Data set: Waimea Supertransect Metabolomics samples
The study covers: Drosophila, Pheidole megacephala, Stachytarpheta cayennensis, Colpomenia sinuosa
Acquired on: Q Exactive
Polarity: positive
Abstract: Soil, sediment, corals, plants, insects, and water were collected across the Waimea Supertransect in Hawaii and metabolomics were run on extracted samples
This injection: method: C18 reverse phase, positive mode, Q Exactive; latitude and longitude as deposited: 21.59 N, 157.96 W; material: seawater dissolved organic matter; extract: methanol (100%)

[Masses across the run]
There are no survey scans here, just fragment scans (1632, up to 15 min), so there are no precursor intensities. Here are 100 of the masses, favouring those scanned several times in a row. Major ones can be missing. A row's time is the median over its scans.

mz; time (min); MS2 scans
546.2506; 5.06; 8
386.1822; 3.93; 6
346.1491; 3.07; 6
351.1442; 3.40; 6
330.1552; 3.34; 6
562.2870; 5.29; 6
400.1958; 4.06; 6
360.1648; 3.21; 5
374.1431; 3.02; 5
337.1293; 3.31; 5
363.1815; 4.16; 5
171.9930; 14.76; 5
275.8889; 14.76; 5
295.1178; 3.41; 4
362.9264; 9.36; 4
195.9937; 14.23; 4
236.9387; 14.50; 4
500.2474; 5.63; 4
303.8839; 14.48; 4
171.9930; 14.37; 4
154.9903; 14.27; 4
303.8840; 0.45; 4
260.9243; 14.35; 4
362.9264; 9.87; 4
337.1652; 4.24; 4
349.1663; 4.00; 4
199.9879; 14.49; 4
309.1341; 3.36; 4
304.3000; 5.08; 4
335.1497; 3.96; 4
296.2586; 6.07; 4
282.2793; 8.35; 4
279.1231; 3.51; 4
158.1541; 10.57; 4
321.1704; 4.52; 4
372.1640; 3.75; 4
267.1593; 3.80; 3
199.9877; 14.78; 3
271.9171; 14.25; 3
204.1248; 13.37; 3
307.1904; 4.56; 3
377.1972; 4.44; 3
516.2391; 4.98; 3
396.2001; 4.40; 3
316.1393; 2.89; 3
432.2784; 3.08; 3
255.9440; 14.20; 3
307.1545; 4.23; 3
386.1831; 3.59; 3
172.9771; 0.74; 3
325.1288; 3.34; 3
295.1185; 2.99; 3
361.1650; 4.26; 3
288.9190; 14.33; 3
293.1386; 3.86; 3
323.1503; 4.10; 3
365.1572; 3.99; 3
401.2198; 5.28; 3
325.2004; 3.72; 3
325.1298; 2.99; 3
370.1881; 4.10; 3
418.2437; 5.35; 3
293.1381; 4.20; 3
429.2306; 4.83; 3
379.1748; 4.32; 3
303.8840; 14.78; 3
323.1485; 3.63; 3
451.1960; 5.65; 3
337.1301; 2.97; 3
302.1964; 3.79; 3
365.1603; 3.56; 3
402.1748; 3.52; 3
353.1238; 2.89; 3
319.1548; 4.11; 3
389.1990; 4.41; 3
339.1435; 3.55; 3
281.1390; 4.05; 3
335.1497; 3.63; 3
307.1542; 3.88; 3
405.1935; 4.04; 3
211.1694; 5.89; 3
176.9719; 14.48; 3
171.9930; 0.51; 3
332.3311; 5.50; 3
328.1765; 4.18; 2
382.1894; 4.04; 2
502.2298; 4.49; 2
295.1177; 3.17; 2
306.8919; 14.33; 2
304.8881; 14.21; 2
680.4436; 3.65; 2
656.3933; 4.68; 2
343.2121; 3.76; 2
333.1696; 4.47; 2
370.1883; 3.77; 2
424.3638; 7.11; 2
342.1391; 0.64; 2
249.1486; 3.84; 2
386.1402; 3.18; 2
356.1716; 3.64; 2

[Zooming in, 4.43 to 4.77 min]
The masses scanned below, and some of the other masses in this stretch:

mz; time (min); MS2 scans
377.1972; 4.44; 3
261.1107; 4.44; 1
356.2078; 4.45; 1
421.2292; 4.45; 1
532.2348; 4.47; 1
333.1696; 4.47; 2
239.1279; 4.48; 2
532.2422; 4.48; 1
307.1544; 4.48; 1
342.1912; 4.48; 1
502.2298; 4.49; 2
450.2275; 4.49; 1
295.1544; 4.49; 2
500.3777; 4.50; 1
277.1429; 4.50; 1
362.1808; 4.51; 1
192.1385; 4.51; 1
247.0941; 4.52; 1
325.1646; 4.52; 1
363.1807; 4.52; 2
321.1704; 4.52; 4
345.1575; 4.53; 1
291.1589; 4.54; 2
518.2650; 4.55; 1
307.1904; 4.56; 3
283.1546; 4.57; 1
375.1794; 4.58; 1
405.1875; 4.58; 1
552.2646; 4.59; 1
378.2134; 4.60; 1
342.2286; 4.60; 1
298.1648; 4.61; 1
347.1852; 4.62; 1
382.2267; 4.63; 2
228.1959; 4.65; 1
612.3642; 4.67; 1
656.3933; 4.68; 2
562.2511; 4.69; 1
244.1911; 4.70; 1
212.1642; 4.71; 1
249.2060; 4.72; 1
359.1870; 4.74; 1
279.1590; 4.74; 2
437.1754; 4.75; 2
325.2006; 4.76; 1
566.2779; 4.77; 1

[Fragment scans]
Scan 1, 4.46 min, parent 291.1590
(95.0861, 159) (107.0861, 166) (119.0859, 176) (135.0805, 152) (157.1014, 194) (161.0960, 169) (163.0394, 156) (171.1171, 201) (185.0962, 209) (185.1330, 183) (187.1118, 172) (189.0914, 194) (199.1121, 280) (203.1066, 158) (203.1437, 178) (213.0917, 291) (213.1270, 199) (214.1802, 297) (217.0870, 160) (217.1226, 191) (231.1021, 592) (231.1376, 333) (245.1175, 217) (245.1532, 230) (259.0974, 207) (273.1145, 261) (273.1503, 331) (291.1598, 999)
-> The ion is C17H23O4+.
Annotated peaks: 95.0861 = C7H11+; 107.0861 = C8H11+; 119.0859 = C9H11+; 135.0805 = C9H11O+; 157.1014 = C12H13+; 161.0960 = C11H13O+; 163.0394 = C9H7O3+; 171.1171 = C13H15+; 185.0962 = C13H13O+; 185.1330 = C14H17+; 187.1118 = C13H15O+; 189.0914 = C12H13O2+; 199.1121 = C14H15O+ loss of C3H8O3; 203.1066 = C13H15O2+ loss of C4H8O2; 203.1437 = C14H19O+ loss of C3H4O3; 213.0917 = C14H13O2+; 217.0870 = C13H13O3+ loss of C4H10O; 217.1226 = C14H17O2+ loss of C3H6O2; 231.1021 = C14H15O3+ loss of C3H8O; 245.1175 = C15H17O3+ loss of C2H6O; 273.1503 = C17H21O3+ loss of H2O; 291.1598 = C17H23O4+ (precursor)

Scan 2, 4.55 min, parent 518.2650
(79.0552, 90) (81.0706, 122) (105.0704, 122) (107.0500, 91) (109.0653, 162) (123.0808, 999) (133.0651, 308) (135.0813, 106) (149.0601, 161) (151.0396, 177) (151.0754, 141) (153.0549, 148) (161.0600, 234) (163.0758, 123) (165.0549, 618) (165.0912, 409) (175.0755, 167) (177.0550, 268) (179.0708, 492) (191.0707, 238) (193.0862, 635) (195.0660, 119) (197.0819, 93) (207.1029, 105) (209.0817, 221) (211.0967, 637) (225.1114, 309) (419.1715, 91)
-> By mass alone: 135.0813 C9H11O+, 109.0653 C7H9O+, 107.0500 C7H7O+, 105.0704 C8H9+, 81.0706 C6H9+, 79.0552 C6H7+. Formula candidates: C30H36N3O5+ 0.15. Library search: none.

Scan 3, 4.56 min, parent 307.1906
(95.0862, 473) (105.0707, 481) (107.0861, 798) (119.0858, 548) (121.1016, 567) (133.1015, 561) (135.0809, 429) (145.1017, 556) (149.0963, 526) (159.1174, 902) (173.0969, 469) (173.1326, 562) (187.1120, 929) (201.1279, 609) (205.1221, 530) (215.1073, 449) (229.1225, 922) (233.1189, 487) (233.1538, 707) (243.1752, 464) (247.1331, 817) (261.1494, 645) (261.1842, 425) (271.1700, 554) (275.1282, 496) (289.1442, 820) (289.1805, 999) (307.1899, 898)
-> The ion is C18H27O4+.
Annotated peaks: 95.0862 = C7H11+; 105.0707 = C8H9+; 107.0861 = C8H11+; 119.0858 = C9H11+; 121.1016 = C9H13+; 133.1015 = C10H13+; 135.0809 = C9H11O+; 145.1017 = C11H13+; 149.0963 = C10H13O+; 159.1174 = C12H15+; 173.0969 = C12H13O+; 173.1326 = C13H17+; 187.1120 = C13H15O+; 201.1279 = C14H17O+; 205.1221 = C13H17O2+; 229.1225 = C15H17O2+; 233.1189 = C14H17O3+ loss of C4H10O; 233.1538 = C15H21O2+ loss of C3H6O2; 243.1752 = C17H23O+ loss of CH2O2 + H2O; 247.1331 = C15H19O3+ loss of C3H8O; 261.1494 = C16H21O3+ loss of C2H6O; 271.1700 = C18H23O2+ loss of 2 H2O; 289.1805 = C18H25O3+ loss of H2O; 307.1899 = C18H27O4+ (precursor)

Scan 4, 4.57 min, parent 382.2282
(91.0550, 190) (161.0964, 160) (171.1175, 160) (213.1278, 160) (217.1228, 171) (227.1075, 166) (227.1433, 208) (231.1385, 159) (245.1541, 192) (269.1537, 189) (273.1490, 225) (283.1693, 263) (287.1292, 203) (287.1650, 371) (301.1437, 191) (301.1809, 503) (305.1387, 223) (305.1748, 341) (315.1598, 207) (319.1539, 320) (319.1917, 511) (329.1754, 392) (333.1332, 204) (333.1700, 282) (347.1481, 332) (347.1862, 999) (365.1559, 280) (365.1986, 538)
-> By mass alone: 171.1175 C13H15+, 91.0550 C7H7+. No confident formula. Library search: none.

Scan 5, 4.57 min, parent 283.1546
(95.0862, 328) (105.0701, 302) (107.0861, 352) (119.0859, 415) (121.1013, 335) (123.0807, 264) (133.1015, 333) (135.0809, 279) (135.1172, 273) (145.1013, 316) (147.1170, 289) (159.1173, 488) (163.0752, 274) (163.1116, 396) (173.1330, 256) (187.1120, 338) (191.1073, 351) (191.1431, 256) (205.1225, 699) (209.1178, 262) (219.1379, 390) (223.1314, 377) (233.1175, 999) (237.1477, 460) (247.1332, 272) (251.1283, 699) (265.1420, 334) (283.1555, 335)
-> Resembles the [M+H]+ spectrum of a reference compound (COC(=O)C1=CC(O)C23OOC1CC2(C)CCC3C(C)C, m/z 297.1697); the precursor differs by -CH2. 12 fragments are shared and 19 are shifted. Formula C15H22O5, [M+H]+. The scaffold is a hypothesis.
Annotated peaks: 95.0862 = C7H11+; 105.0701 = C8H9+; 107.0861 = C8H11+; 119.0859 = C9H11+; 121.1013 = C9H13+; 123.0807 = C8H11O+; 133.1015 = C10H13+; 135.0809 = C9H11O+; 135.1172 = C10H15+; 145.1013 = C11H13+; 147.1170 = C11H15+; 159.1173 = C12H15+; 163.0752 = C10H11O2+; 163.1116 = C11H15O+; 173.1330 = C13H17+; 187.1120 = C13H15O+; 191.1073 = C12H15O2+ loss of C3H8O3; 191.1431 = C13H19O+ loss of C2H4O4; 205.1225 = C13H17O2+ loss of C2H6O3; 209.1178 = C12H17O3+ loss of C3H6O2; 219.1379 = C14H19O2+ loss of CH2O2 + H2O; 233.1175 = C14H17O3+; 247.1332 = C15H19O3+ loss of 2 H2O; 251.1283 = C14H19O4+ loss of CH4O; 283.1555 = C15H23O5+ (precursor)

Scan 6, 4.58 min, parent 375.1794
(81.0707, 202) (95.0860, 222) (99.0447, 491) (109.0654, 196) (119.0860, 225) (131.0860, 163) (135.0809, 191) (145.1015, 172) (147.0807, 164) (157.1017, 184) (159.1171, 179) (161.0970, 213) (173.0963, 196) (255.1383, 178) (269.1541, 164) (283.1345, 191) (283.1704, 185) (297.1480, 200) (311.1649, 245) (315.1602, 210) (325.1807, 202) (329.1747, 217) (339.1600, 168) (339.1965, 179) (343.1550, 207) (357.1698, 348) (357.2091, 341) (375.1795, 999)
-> The ion is C21H27O6+.
Annotated peaks: 81.0707 = C6H9+; 95.0860 = C7H11+; 99.0447 = C5H7O2+; 109.0654 = C7H9O+; 119.0860 = C9H11+; 131.0860 = C10H11+; 135.0809 = C9H11O+; 145.1015 = C11H13+; 147.0807 = C10H11O+; 157.1017 = C12H13+; 159.1171 = C12H15+; 161.0970 = C11H13O+; 173.0963 = C12H13O+; 255.1383 = C17H19O2+; 269.1541 = C18H21O2+; 283.1345 = C18H19O3+ loss of C3H8O3; 283.1704 = C19H23O2+ loss of C2H4O4; 311.1649 = C20H23O3+ loss of CH2O2 + H2O; 315.1602 = C19H23O4+ loss of C2H4O2; 329.1747 = C20H25O4+ loss of CH2O2; 339.1600 = C21H23O4+ loss of 2 H2O; 343.1550 = C20H23O5+ loss of CH4O; 357.1698 = C21H25O5+ loss of H2O; 375.1795 = C21H27O6+ (precursor)

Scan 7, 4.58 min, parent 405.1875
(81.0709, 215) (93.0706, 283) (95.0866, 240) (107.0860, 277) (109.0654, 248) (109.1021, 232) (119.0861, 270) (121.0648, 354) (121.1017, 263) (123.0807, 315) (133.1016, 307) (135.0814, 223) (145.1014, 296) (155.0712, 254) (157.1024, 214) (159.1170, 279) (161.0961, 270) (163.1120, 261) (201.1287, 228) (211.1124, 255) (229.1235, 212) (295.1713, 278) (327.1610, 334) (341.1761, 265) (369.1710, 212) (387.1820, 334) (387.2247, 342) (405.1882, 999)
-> Best ion formula, uncertain: C20H30NaO7+. A better scan would help confirm this.
Annotated peaks: 81.0709 = C6H9+; 93.0706 = C7H9+; 95.0866 = C7H11+; 107.0860 = C8H11+; 109.0654 = C7H9O+; 109.1021 = C8H13+; 119.0861 = C9H11+; 121.0648 = C8H9O+; 121.1017 = C9H13+; 123.0807 = C8H11O+; 133.1016 = C10H13+; 135.0814 = C9H11O+; 145.1014 = C11H13+; 155.0712 = C8H11O3+; 157.1024 = C12H13+; 159.1170 = C12H15+; 161.0961 = C11H13O+; 163.1120 = C11H15O+; 201.1287 = C14H17O+; 211.1124 = C15H15O+; 229.1235 = C15H17O2+; 327.1610 = C20H23O4+; 405.1882 = C20H30NaO7+ (precursor)

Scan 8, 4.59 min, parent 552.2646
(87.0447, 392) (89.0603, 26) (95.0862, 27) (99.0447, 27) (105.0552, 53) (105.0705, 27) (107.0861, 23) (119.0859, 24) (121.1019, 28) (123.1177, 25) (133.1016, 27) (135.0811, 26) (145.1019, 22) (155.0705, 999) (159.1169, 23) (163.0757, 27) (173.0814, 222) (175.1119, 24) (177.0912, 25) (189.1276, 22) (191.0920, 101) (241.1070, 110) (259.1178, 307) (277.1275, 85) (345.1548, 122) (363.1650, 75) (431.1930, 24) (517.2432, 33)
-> Likely CC(O)CC(=O)OC(C)CC(=O)OC(C)CC(=O)OC(C)CC(=O)OC(C)CC(=O)OC(C)CC(=O)O (C24H38O13, [M+NH4]+).
Structure candidates for C24H38O13 [M+NH4]+, most likely first: CC(O)CC(=O)OC(C)CC(=O)OC(C)CC(=O)OC(C)CC(=O)OC(C)CC(=O)OC(C)CC(=O)O, p=0.75; other, p=0.25
Annotated peaks: 87.0447 = C4H7O2+; 105.0552 = C4H9O3+; 155.0705 = C8H11O3+; 173.0814 = C8H13O4+; 191.0920 = C8H15O5+; 241.1070 = C12H17O5+; 259.1178 = C12H19O6+; 345.1548 = C16H25O8+; 363.1650 = C16H27O9+

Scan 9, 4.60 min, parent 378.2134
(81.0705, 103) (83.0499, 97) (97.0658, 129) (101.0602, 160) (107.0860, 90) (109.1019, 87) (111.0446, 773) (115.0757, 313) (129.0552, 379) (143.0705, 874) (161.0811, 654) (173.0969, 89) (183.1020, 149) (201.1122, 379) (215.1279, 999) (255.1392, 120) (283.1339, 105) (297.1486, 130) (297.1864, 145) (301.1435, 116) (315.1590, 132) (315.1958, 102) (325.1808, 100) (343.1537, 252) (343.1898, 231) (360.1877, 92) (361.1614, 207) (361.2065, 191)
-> [M+NH4]+ of C17H28O8; a weak lead is 9-[2-(5-carboxypentanoyloxy)ethoxy]-9-oxononanoic acid, O=C(O)CCCCCCCC(=O)OCCOC(=O)CCCCC(=O)O or something close to it.
Annotated peaks: 81.0705 = C6H9+; 83.0499 = C5H7O+; 97.0658 = C6H9O+; 101.0602 = C5H9O2+; 107.0860 = C8H11+; 109.1019 = C8H13+; 111.0446 = C6H7O2+; 115.0757 = C6H11O2+; 129.0552 = C6H9O3+; 143.0705 = C7H11O3+; 161.0811 = C7H13O4+; 173.0969 = C12H13O+; 183.1020 = C10H15O3+; 201.1122 = C10H17O4+; 215.1279 = C11H19O4+

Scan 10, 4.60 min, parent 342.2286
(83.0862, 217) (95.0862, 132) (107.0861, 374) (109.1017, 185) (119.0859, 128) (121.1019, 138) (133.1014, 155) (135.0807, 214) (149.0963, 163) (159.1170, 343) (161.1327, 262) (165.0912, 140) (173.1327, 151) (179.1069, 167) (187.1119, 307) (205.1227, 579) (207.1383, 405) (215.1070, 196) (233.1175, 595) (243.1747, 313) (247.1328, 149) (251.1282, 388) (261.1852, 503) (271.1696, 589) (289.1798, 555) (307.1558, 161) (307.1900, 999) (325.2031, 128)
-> Likely formula C18H28O5 ([M+NH4]+, ion C18H32NO5+).
Annotated peaks: 83.0862 = C6H11+; 95.0862 = C7H11+; 107.0861 = C8H11+; 109.1017 = C8H13+; 119.0859 = C9H11+; 121.1019 = C9H13+; 133.1014 = C10H13+; 135.0807 = C9H11O+; 149.0963 = C10H13O+; 159.1170 = C12H15+; 161.1327 = C12H17+; 165.0912 = C10H13O2+; 173.1327 = C13H17+; 179.1069 = C11H15O2+; 187.1119 = C13H15O+; 207.1383 = C13H19O2+; 243.1747 = C17H23O+; 247.1328 = C15H19O3+; 261.1852 = C17H25O2+; 271.1696 = C18H23O2+; 289.1798 = C18H25O3+ loss of 2 H2O + NH3; 325.2031 = C18H29O5+ loss of NH3

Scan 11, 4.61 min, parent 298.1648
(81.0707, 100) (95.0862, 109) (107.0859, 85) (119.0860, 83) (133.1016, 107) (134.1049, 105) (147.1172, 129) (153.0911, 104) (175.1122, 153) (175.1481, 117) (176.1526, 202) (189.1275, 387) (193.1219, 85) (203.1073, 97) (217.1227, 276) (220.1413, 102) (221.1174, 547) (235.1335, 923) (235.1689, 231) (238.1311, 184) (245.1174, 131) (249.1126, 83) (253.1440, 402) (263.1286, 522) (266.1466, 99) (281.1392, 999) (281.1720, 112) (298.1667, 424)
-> The ion is C15H24NO5+.
Annotated peaks: 81.0707 = C6H9+; 95.0862 = C7H11+; 107.0859 = C8H11+; 119.0860 = C9H11+; 133.1016 = C10H13+; 147.1172 = C11H15+; 153.0911 = C9H13O2+; 175.1122 = C12H15O+; 175.1481 = C13H19+; 189.1275 = C13H17O+; 203.1073 = C13H15O2+; 217.1227 = C14H17O2+; 221.1174 = C13H17O3+ loss of C2H7NO2; 235.1335 = C14H19O3+ loss of CH5NO2; 245.1174 = C15H17O3+ loss of 2 H2O + NH3; 249.1126 = C14H17O4+; 253.1440 = C14H21O4+ loss of CH3NO; 263.1286 = C15H19O4+ loss of H2O + NH3; 281.1392 = C15H21O5+ loss of NH3; 298.1667 = C15H24NO5+ (precursor)

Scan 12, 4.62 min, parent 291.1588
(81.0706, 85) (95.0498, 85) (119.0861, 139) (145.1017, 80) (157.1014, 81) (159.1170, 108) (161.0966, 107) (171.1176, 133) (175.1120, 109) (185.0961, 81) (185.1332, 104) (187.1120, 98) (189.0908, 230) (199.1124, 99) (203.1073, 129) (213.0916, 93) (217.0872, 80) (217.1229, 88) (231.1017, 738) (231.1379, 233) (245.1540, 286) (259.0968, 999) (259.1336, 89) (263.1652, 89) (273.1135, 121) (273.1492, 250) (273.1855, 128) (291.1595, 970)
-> The ion is C17H23O4+.
Annotated peaks: 81.0706 = C6H9+; 95.0498 = C6H7O+; 119.0861 = C9H11+; 145.1017 = C11H13+; 157.1014 = C12H13+; 159.1170 = C12H15+; 161.0966 = C11H13O+; 171.1176 = C13H15+; 175.1120 = C12H15O+; 185.0961 = C13H13O+; 185.1332 = C14H17+; 187.1120 = C13H15O+; 199.1124 = C14H15O+ loss of C3H8O3; 203.1073 = C13H15O2+ loss of C4H8O2; 213.0916 = C14H13O2+; 217.0872 = C13H13O3+ loss of C4H10O; 217.1229 = C14H17O2+ loss of C3H6O2; 231.1017 = C14H15O3+ loss of C3H8O; 231.1379 = C15H19O2+ loss of C2H4O2; 245.1540 = C16H21O2+ loss of CH2O2; 259.1336 = C16H19O3+ loss of CH4O; 263.1652 = C16H23O3+ loss of CO; 273.1492 = C17H21O3+ loss of H2O; 291.1595 = C17H23O4+ (precursor)

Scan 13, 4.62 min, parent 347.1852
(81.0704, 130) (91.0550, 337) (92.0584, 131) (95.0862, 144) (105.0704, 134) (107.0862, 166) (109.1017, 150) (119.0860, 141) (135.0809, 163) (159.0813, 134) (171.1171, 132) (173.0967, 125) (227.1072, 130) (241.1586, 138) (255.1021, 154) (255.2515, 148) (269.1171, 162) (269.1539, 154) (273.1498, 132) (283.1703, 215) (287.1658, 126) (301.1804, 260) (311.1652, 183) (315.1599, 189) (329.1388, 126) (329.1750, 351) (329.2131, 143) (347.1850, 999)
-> The ion is C20H27O5+.
Annotated peaks: 81.0704 = C6H9+; 91.0550 = C7H7+; 95.0862 = C7H11+; 105.0704 = C8H9+; 107.0862 = C8H11+; 109.1017 = C8H13+; 119.0860 = C9H11+; 135.0809 = C9H11O+; 159.0813 = C11H11O+; 171.1171 = C13H15+; 173.0967 = C12H13O+; 227.1072 = C15H15O2+; 241.1586 = C17H21O+; 269.1171 = C17H17O3+; 269.1539 = C18H21O2+ loss of C2H6O3; 273.1498 = C17H21O3+ loss of C3H6O2; 283.1703 = C19H23O2+ loss of CH2O2 + H2O; 287.1658 = C18H23O3+ loss of C2H4O2; 301.1804 = C19H25O3+ loss of CH2O2; 311.1652 = C20H23O3+ loss of 2 H2O; 315.1599 = C19H23O4+ loss of CH4O; 329.1750 = C20H25O4+ loss of H2O; 347.1850 = C20H27O5+ (precursor)

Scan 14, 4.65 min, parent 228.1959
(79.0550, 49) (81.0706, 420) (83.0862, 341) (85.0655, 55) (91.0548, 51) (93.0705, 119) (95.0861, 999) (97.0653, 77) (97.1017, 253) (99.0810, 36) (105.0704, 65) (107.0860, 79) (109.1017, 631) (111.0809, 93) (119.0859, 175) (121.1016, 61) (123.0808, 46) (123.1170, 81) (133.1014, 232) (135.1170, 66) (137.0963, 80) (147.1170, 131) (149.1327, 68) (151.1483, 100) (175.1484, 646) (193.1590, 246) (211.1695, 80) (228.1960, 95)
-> The ion is C13H26NO2+.
Annotated peaks: 79.0550 = C6H7+; 81.0706 = C6H9+; 83.0862 = C6H11+; 85.0655 = C5H9O+; 91.0548 = C7H7+; 93.0705 = C7H9+; 95.0861 = C7H11+; 97.0653 = C6H9O+; 97.1017 = C7H13+; 105.0704 = C8H9+; 107.0860 = C8H11+; 109.1017 = C8H13+; 111.0809 = C7H11O+; 119.0859 = C9H11+; 121.1016 = C9H13+; 123.0808 = C8H11O+; 123.1170 = C9H15+; 133.1014 = C10H13+; 135.1170 = C10H15+; 147.1170 = C11H15+; 149.1327 = C11H17+; 151.1483 = C11H19+ loss of C2H7NO2; 175.1484 = C13H19+ loss of 2 H2O + NH3; 193.1590 = C13H21O+ loss of H2O + NH3; 211.1695 = C13H23O2+ loss of NH3; 228.1960 = C13H26NO2+ (precursor)

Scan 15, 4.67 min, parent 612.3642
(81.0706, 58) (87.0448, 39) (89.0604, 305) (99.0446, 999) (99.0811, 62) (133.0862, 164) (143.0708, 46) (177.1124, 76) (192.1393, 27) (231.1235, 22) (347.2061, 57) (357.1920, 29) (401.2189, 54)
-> By mass alone: 99.0811 C6H11O+, 99.0446 C5H7O2+, 89.0604 C4H9O2+, 81.0706 C6H9+. No confident formula. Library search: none.

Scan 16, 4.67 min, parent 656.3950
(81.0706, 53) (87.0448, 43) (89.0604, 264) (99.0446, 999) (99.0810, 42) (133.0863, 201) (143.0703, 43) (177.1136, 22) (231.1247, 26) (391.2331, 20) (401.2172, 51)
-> By mass alone: 99.0446 C5H7O2+, 89.0604 C4H9O2+, 81.0706 C6H9+. Formula candidates: C34H59NO9P+ 0.10. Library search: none.

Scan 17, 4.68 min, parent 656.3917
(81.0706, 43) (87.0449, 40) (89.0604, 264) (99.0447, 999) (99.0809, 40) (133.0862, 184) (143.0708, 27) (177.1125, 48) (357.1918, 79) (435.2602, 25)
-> By mass alone: 99.0447 C5H7O2+, 89.0604 C4H9O2+. Formula candidates: C34H59NO9P+ 0.40. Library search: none.

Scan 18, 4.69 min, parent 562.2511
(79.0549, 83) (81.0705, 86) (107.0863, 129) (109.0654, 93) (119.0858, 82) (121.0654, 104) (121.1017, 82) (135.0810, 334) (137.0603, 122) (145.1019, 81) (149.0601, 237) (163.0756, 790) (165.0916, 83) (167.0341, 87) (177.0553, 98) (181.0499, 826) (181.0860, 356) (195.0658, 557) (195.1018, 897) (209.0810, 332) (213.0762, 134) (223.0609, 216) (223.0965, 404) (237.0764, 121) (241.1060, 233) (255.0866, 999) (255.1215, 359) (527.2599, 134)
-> By mass alone: 145.1019 C11H13+, 121.1017 C9H13+, 121.0654 C8H9O+, 119.0858 C9H11+, 109.0654 C7H9O+, 107.0863 C8H11+, 81.0705 C6H9+, 79.0549 C6H7+. Formula candidates: C26H44NO8S2+ 0.20. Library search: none.

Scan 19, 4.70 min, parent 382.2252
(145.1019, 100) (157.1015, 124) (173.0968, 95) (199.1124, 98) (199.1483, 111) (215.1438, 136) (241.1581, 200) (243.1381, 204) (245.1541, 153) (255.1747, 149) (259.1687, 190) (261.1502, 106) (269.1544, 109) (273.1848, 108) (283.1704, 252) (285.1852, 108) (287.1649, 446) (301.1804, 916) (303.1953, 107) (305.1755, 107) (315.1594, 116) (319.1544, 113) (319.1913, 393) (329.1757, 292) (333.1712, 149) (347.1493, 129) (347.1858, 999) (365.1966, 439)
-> Likely formula C20H28O6 ([M+NH4]+, ion C20H32NO6+).
Annotated peaks: 145.1019 = C11H13+; 157.1015 = C12H13+; 173.0968 = C12H13O+; 199.1124 = C14H15O+; 199.1483 = C15H19+; 215.1438 = C15H19O+; 245.1541 = C16H21O2+; 255.1747 = C18H23O+; 261.1502 = C16H21O3+; 269.1544 = C18H21O2+; 273.1848 = C18H25O2+; 283.1704 = C19H23O2+; 285.1852 = C19H25O2+; 287.1649 = C18H23O3+; 301.1804 = C19H25O3+; 303.1953 = C19H27O3+ loss of CH5NO3; 305.1755 = C18H25O4+ loss of C2H7NO2; 315.1594 = C19H23O4+; 319.1544 = C18H23O5+; 319.1913 = C19H27O4+ loss of CH5NO2; 329.1757 = C20H25O4+ loss of 2 H2O + NH3; 333.1712 = C19H25O5+; 347.1858 = C20H27O5+ loss of H2O + NH3; 365.1966 = C20H29O6+ loss of NH3

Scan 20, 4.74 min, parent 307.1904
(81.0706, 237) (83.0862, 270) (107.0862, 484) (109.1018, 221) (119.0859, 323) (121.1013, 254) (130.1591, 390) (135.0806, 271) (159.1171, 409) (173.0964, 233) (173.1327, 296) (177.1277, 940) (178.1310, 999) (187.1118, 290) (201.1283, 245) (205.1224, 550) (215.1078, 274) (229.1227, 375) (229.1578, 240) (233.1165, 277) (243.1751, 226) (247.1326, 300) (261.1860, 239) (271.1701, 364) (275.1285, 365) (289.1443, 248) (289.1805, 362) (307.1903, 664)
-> Appears at about the same time as scan 10, and the two masses fit one molecule, C18H28O5, as [M+NH4]+ there and [M+H-H2O]+ here. So this ion is probably C18H27O4+.
Annotated peaks: 81.0706 = C6H9+; 83.0862 = C6H11+; 107.0862 = C8H11+; 109.1018 = C8H13+; 119.0859 = C9H11+; 121.1013 = C9H13+; 135.0806 = C9H11O+; 159.1171 = C12H15+; 173.0964 = C12H13O+; 173.1327 = C13H17+; 177.1277 = C12H17O+; 187.1118 = C13H15O+; 201.1283 = C14H17O+; 205.1224 = C13H17O2+; 229.1227 = C15H17O2+; 243.1751 = C17H23O+ loss of CH2O2 + H2O; 247.1326 = C15H19O3+ loss of C3H8O; 261.1860 = C17H25O2+ loss of CH2O2; 271.1701 = C18H23O2+ loss of 2 H2O; 289.1805 = C18H25O3+ loss of H2O; 307.1903 = C18H27O4+ (precursor)

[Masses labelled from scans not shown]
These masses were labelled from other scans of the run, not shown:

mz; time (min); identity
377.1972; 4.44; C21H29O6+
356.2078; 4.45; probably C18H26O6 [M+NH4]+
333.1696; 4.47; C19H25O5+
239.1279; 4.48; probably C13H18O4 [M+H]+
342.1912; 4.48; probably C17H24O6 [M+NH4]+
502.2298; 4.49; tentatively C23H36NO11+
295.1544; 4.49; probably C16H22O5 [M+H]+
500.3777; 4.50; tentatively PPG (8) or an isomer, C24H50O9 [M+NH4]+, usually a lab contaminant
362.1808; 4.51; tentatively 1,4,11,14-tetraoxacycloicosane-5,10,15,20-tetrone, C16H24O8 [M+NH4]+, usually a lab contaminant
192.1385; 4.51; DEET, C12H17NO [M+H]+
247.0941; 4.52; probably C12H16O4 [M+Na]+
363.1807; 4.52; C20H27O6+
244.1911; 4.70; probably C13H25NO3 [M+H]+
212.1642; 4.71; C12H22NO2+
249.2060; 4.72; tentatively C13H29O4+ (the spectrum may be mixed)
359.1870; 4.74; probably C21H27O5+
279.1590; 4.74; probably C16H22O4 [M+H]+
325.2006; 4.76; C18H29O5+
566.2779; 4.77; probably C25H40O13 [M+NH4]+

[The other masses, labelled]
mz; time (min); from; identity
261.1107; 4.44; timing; probably [M+Na]+ of the molecule that gives 239.1279 (C13H18O4)
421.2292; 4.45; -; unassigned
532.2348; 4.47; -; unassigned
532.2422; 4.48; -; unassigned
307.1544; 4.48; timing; probably [M+H-H2O]+ of the molecule that gives 342.1912 (C17H24O6)
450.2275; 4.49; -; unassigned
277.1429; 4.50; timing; probably [M+H-H2O]+ of the molecule that gives 295.1544 (C16H22O5)
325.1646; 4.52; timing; probably [M+H]+ of the molecule that gives 342.1912 (C17H24O6)
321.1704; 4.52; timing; probably [M+H-H2O]+ of the molecule that gives 356.2078 (C18H26O6)
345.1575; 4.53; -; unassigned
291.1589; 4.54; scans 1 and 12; C17H23O4+
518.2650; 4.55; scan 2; unassigned
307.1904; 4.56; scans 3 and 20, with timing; probably [M+H-H2O]+ of the molecule that gives 342.2286 (C18H28O5)
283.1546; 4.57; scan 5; probably C15H22O5 [M+H]+
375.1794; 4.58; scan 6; C21H27O6+
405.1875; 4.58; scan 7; tentatively C20H30NaO7+
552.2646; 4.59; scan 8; likely CC(O)CC(=O)OC(C)CC(=O)OC(C)CC(=O)OC(C)CC(=O)OC(C)CC(=O)OC(C)CC(=O)O, C24H38O13 [M+NH4]+, usually a lab contaminant
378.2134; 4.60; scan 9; tentatively 9-[2-(5-carboxypentanoyloxy)ethoxy]-9-oxononanoic acid or an isomer, C17H28O8 [M+NH4]+, usually a lab contaminant
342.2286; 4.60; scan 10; probably C18H28O5 [M+NH4]+
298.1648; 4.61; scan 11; C15H24NO5+
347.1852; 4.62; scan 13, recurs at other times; C20H27O5+ (perhaps background, or a peak's tail)
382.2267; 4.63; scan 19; probably C20H28O6 [M+NH4]+
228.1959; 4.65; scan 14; C13H26NO2+
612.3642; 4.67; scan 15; unassigned
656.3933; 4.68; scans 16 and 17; unassigned
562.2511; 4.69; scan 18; unassigned
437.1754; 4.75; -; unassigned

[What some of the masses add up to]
- At 4.45 min, 2 masses probably come from one molecule, C18H26O6: 356.2078 [M+NH4]+ and 321.1704 [M+H-H2O]+.
- At 4.48 min, 2 masses probably come from one molecule, C13H18O4: 239.1279 [M+H]+ and 261.1107 [M+Na]+.
- At 4.48 min, 3 masses probably come from one molecule, C17H24O6: 342.1912 [M+NH4]+, 325.1646 [M+H]+ and 307.1544 [M+H-H2O]+.
- At 4.49 min, 2 masses probably come from one molecule, C16H22O5: 295.1544 [M+H]+ and 277.1429 [M+H-H2O]+.
- At 4.60 min, 2 masses probably come from one molecule, C18H28O5: 342.2286 [M+NH4]+ and 307.1904 [M+H-H2O]+.